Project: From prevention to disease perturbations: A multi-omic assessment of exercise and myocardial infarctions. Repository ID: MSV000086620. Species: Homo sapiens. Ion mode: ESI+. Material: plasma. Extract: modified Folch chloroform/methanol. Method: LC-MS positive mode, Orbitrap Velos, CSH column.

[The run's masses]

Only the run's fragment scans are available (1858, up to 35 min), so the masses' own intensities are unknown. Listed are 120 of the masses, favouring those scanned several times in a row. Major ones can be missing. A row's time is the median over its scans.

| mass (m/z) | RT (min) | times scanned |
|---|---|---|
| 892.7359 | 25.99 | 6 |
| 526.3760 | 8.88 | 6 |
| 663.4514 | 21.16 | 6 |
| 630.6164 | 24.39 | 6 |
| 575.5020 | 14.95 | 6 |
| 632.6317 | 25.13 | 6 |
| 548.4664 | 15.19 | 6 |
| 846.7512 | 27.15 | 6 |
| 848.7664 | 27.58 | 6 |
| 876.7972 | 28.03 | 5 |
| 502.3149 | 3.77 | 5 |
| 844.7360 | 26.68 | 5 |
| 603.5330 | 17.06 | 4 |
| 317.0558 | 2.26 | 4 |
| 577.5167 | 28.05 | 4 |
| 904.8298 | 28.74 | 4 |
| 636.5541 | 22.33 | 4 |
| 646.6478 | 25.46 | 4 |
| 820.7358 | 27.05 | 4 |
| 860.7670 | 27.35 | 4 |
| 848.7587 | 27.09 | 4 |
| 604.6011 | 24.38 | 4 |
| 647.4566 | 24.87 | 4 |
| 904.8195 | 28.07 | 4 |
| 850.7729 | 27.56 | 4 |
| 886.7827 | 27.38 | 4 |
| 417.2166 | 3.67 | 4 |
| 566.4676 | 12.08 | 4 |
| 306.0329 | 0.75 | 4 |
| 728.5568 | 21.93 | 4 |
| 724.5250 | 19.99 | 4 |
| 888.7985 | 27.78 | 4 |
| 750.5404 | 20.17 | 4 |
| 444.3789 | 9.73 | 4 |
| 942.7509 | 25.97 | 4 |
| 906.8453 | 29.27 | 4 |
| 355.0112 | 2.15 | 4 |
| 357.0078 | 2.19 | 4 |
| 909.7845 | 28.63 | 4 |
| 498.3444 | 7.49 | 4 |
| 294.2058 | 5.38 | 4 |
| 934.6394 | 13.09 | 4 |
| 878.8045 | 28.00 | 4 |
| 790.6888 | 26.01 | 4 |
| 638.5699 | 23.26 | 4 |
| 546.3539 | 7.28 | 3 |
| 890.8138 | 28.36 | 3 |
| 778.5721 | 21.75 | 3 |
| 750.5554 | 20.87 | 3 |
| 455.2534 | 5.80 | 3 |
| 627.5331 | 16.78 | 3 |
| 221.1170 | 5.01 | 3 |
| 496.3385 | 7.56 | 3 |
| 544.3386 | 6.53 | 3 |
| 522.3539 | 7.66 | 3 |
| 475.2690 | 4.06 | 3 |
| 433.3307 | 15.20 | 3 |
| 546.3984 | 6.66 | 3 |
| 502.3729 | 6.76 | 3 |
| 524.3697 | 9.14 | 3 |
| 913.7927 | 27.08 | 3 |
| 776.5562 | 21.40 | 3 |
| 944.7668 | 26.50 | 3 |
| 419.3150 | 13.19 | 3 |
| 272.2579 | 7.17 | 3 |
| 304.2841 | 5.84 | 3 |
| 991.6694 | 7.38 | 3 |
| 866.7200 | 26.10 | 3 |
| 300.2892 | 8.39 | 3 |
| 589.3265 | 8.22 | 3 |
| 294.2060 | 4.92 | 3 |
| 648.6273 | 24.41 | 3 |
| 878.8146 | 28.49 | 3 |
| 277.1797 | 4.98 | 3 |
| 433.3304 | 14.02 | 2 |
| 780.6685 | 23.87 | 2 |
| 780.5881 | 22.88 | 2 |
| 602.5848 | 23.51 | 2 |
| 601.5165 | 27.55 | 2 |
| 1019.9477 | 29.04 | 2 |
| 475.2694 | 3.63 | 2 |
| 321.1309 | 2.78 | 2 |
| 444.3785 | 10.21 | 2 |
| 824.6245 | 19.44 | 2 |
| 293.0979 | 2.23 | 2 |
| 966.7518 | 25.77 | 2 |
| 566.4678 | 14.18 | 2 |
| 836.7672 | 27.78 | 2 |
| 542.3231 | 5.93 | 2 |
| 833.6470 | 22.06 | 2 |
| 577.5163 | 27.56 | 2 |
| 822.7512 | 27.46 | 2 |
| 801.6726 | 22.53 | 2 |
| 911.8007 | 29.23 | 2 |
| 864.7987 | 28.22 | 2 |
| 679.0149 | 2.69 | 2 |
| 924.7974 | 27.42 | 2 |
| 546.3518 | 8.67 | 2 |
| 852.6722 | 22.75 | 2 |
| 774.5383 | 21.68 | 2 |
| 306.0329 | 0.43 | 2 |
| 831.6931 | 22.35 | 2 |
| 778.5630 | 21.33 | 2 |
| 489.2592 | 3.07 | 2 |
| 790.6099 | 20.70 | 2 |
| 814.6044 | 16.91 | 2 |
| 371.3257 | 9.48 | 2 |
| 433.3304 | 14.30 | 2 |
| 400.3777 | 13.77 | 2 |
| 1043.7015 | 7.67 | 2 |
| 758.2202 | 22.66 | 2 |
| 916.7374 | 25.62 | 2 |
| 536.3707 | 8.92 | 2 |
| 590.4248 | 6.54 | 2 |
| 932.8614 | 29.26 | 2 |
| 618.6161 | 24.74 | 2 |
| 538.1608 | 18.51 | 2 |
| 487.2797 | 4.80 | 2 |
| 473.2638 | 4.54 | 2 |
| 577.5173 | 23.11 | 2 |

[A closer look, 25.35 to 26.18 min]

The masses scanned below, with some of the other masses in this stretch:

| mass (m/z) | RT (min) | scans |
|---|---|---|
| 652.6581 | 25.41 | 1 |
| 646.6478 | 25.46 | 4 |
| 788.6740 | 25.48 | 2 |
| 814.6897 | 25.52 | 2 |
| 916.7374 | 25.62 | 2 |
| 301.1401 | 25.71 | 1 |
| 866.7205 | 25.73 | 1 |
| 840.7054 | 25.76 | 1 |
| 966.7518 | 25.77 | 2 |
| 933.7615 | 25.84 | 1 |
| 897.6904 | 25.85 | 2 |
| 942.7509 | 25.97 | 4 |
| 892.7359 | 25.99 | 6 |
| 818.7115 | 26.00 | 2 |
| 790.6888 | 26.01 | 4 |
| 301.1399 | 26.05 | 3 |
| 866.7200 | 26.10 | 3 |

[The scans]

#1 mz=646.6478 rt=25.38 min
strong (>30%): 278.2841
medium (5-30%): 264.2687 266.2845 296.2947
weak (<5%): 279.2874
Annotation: Composition C43H84NO2+; not identified further. (p = 0.99). Class: Sphingolipids.
Peaks:
296.2947 C19H38NO+
278.2841 C19H36N+
266.2845 C18H36N+
264.2687 C18H34N+

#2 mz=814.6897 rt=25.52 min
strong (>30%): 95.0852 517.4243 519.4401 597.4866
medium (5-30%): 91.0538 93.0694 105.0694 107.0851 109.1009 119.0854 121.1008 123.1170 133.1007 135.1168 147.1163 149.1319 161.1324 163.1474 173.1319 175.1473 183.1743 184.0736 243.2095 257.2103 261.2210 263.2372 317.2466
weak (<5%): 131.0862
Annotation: triacylglycerol; TG 48:5; C51H88O6; [M+NH4]+.
Peaks:
597.4866 C39H65O4+
519.4401 C33H59O4+
517.4243 C33H57O4+
317.2466 C21H33O2+
263.2372 C18H31O+
261.2210 C18H29O+
257.2103 C15H29O3+
243.2095 C18H27+
183.1743 C12H23O+
175.1473 C13H19+
173.1319 C13H17+
163.1474 C12H19+
161.1324 C12H17+
149.1319 C11H17+
147.1163 C11H15+
135.1168 C10H15+
133.1007 C10H13+
131.0862 C10H11+
123.1170 C9H15+
121.1008 C9H13+
119.0854 C9H11+
109.1009 C8H13+
107.0851 C8H11+
105.0694 C8H9+
95.0852 C7H11+
93.0694 C7H9+
91.0538 C7H7+

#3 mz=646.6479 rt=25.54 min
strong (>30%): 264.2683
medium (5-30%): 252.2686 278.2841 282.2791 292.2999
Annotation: ceramide; Cer 18:1;O2/25:0; C43H85NO3; [M+H-H2O]+.
Peaks:
292.2999 C20H38N+
282.2791 C18H36NO+
278.2841 C19H36N+
264.2683 C18H34N+
252.2686 C17H34N+

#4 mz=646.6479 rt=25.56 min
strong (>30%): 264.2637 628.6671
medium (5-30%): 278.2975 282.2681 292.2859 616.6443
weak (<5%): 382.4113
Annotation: Composition C43H84NO2+; not identified further. A better scan would help confirm this. Some main peaks are unassigned, so the spectrum may be mixed.

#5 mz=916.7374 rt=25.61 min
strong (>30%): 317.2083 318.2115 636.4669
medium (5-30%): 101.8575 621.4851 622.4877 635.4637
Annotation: Tentative composition C59H98NO6+.

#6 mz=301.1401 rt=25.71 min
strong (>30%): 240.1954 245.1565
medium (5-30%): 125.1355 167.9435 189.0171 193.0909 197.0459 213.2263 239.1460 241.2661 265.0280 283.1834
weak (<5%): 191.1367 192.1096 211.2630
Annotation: Tentative composition C16H22NaO4+. A better scan would help confirm this.

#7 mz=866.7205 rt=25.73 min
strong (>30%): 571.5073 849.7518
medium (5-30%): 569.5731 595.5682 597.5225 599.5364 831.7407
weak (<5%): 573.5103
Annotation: Tentative composition C55H96NO6+. Some main peaks are unassigned, so the spectrum may be mixed.

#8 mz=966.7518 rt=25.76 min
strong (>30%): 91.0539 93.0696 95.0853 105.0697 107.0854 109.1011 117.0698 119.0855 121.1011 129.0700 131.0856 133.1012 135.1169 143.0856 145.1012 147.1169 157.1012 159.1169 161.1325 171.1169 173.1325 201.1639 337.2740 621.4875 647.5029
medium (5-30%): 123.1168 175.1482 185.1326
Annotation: [M+NH4]+ of TG 60:13, C63H96O6 (rule-based lipid annotation). Sum composition; the individual chains are not resolved.
Peaks:
647.5029 C43H67O4+
621.4875 C41H65O4+
337.2740 C21H37O3+
201.1639 C15H21+
185.1326 C14H17+
175.1482 C13H19+
173.1325 C13H17+
171.1169 C13H15+
161.1325 C12H17+
159.1169 C12H15+
157.1012 C12H13+
147.1169 C11H15+
145.1012 C11H13+
143.0856 C11H11+
135.1169 C10H15+
133.1012 C10H13+
131.0856 C10H11+
129.0700 C10H9+
123.1168 C9H15+
121.1011 C9H13+
119.0855 C9H11+
117.0698 C9H9+
109.1011 C8H13+
107.0854 C8H11+
105.0697 C8H9+
95.0853 C7H11+
93.0696 C7H9+
91.0539 C7H7+

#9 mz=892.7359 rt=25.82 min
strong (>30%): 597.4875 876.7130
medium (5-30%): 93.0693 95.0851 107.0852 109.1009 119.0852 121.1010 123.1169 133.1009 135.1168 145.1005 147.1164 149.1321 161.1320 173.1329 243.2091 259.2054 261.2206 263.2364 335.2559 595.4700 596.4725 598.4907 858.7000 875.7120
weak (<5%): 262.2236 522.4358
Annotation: Level 3: TG 54:8 | C57H94O6 | [M+NH4]+.
Peaks:
875.7120 C57H95O6+ (loss of NH3)
858.7000 C56H92NO5+
597.4875 C39H65O4+
595.4700 C39H63O4+
335.2559 C21H35O3+
263.2364 C18H31O+
261.2206 C18H29O+
259.2054 C18H27O+
243.2091 C18H27+
173.1329 C13H17+
161.1320 C12H17+
149.1321 C11H17+
147.1164 C11H15+
145.1005 C11H13+
135.1168 C10H15+
133.1009 C10H13+
123.1169 C9H15+
121.1010 C9H13+
119.0852 C9H11+
109.1009 C8H13+
107.0852 C8H11+
95.0851 C7H11+
93.0693 C7H9+

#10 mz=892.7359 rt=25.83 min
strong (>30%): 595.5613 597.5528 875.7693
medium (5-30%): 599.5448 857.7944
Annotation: Tentative composition C57H98NO6+. Some main peaks are unassigned, so the spectrum may be mixed.

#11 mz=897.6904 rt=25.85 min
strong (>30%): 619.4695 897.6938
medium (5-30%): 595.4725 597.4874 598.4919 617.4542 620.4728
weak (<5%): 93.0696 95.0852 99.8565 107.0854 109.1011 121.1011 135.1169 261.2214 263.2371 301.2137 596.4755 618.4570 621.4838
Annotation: C57H94NaO6+; most likely C57H94O6 as [M+Na]+. No structure assigned. (p = 0.95). Class: Glycerolipids.
Peaks:
897.6938 C57H94NaO6+ (precursor)
595.4725 C39H63O4+
301.2137 C18H30NaO2+
263.2371 C18H31O+
261.2214 C18H29O+
135.1169 C10H15+
121.1011 C9H13+
109.1011 C8H13+
107.0854 C8H11+
95.0852 C7H11+
93.0696 C7H9+

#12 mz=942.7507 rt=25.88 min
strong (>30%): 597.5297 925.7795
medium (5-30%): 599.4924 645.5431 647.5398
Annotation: Tentative composition C61H100NO6+. (p = 0.86). Class: Glycerolipids. A better scan would help confirm this.
Peaks:
647.5398 C44H71O3+
645.5431 C41H73O5+

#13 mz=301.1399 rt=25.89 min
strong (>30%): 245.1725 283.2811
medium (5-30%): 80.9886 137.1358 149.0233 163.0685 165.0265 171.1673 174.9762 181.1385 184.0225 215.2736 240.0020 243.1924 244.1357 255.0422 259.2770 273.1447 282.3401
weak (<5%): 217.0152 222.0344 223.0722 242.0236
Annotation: Tentative composition C16H22NaO4+. A better scan would help confirm this.

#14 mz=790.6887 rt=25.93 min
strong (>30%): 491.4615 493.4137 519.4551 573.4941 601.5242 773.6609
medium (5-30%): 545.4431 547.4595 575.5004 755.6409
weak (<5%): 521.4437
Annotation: Composition C49H92NO6+; not identified further. (p = 0.95).
Peaks:
773.6609 C49H89O6+ (loss of NH3)
547.4595 C34H61NO4+•
545.4431 C34H59NO4+•
493.4137 C30H55NO4+•

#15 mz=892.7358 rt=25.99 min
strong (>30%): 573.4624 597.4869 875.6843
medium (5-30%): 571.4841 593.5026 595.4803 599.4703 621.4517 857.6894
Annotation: Composition C57H98NO6+; not identified further. A better scan would help confirm this.

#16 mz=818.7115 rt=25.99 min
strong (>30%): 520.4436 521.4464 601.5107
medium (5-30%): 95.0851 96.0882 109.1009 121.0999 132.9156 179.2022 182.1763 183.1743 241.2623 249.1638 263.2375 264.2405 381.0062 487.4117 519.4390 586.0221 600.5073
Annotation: Composition C51H94NO6+; not identified further. The selected precursor is its M+2 isotope peak.

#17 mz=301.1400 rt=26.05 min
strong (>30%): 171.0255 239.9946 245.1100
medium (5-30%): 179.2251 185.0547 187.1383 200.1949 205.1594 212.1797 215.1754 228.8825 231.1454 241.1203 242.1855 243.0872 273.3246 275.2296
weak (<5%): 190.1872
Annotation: Tentative composition C16H22NaO4+. A better scan would help confirm this.

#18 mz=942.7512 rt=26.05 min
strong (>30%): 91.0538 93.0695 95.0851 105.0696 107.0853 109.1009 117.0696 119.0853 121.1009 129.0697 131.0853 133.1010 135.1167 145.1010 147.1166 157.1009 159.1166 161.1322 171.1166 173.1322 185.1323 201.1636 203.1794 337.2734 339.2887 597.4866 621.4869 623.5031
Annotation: triacylglycerol; TG 58:11; C61H96O6; [M+NH4]+.
Peaks:
623.5031 C41H67O4+
621.4869 C41H65O4+
597.4866 C39H65O4+
339.2887 C21H39O3+
337.2734 C21H37O3+
203.1794 C15H23+
201.1636 C15H21+
185.1323 C14H17+
173.1322 C13H17+
171.1166 C13H15+
161.1322 C12H17+
159.1166 C12H15+
157.1009 C12H13+
147.1166 C11H15+
145.1010 C11H13+
135.1167 C10H15+
133.1010 C10H13+
131.0853 C10H11+
129.0697 C10H9+
121.1009 C9H13+
119.0853 C9H11+
117.0696 C9H9+
109.1009 C8H13+
107.0853 C8H11+
105.0696 C8H9+
95.0851 C7H11+
93.0695 C7H9+
91.0538 C7H7+

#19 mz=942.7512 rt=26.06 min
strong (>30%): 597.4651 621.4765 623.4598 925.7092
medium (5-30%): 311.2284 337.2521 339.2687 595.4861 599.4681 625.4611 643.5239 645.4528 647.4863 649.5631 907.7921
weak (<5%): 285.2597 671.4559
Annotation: Composition C61H100NO6+; not identified further. (p = 0.92).
Peaks:
647.4863 C42H65NO4+•
645.4528 C42H61O5+
625.4611 C43H61O3+
621.4765 C40H63NO4+•
597.4651 C42H61O2+
595.4861 C43H63O+
339.2687 C24H35O+
337.2521 C24H33O+

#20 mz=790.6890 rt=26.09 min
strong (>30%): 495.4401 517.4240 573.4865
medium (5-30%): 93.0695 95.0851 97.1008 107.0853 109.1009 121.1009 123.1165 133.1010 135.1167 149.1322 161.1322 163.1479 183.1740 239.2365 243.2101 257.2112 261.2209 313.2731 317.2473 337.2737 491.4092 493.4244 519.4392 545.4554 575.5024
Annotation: Lipid: TG 46:3 (C49H88O6, [M+NH4]+).
Peaks:
575.5024 C37H67O4+
573.4865 C37H65O4+
545.4554 C35H61O4+
519.4392 C33H59O4+
517.4240 C33H57O4+
495.4401 C31H59O4+
493.4244 C31H57O4+
491.4092 C31H55O4+
337.2737 C21H37O3+
317.2473 C21H33O2+
313.2731 C19H37O3+
261.2209 C18H29O+
257.2112 C15H29O3+
243.2101 C18H27+
239.2365 C16H31O+
183.1740 C12H23O+
163.1479 C12H19+
161.1322 C12H17+
149.1322 C11H17+
135.1167 C10H15+
133.1010 C10H13+
123.1165 C9H15+
121.1009 C9H13+
109.1009 C8H13+
107.0853 C8H11+
97.1008 C7H13+
95.0851 C7H11+
93.0695 C7H9+

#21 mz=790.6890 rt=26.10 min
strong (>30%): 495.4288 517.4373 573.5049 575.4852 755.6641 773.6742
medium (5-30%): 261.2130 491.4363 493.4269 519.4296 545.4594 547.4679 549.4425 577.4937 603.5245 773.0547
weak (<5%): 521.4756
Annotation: Composition C49H92NO6+; not identified further.

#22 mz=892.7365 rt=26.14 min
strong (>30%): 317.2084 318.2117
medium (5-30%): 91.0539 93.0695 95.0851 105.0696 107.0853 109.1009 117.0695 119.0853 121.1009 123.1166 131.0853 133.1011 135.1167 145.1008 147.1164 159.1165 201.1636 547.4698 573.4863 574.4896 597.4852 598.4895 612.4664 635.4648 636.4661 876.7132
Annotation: Composition C57H98NO6+; not identified further.

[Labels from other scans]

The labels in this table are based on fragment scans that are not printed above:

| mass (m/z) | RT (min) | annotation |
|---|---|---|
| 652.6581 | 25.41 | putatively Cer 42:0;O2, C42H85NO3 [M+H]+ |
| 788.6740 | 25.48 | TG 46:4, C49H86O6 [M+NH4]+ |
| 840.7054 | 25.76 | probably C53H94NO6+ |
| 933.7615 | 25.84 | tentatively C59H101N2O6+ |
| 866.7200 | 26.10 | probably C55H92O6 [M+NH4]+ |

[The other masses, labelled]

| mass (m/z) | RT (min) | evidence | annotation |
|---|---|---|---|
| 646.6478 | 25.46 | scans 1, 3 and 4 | Cer 18:1;O2/25:0, C43H85NO3 [M+H-H2O]+ |
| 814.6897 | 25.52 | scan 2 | TG 48:5, C51H88O6 [M+NH4]+ |
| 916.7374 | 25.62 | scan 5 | tentatively C59H98NO6+ |
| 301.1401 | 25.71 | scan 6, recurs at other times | tentatively C16H22NaO4+ (perhaps background, or a peak's tail) |
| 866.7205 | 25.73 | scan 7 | tentatively C55H96NO6+ (the spectrum may be mixed) |
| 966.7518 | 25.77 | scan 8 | TG 60:13, C63H96O6 [M+NH4]+ |
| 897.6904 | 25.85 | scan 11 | probably C57H94O6 [M+Na]+ |
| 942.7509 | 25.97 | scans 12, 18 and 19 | TG 58:11, C61H96O6 [M+NH4]+ |
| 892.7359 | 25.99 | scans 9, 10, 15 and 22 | TG 54:8, C57H94O6 [M+NH4]+ |
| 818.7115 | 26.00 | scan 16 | perhaps an isotope peak of C51H94NO6+ |
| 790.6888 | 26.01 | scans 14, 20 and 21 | TG 46:3, C49H88O6 [M+NH4]+ |
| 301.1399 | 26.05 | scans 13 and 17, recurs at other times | tentatively C16H22NaO4+ (perhaps background, or a peak's tail) |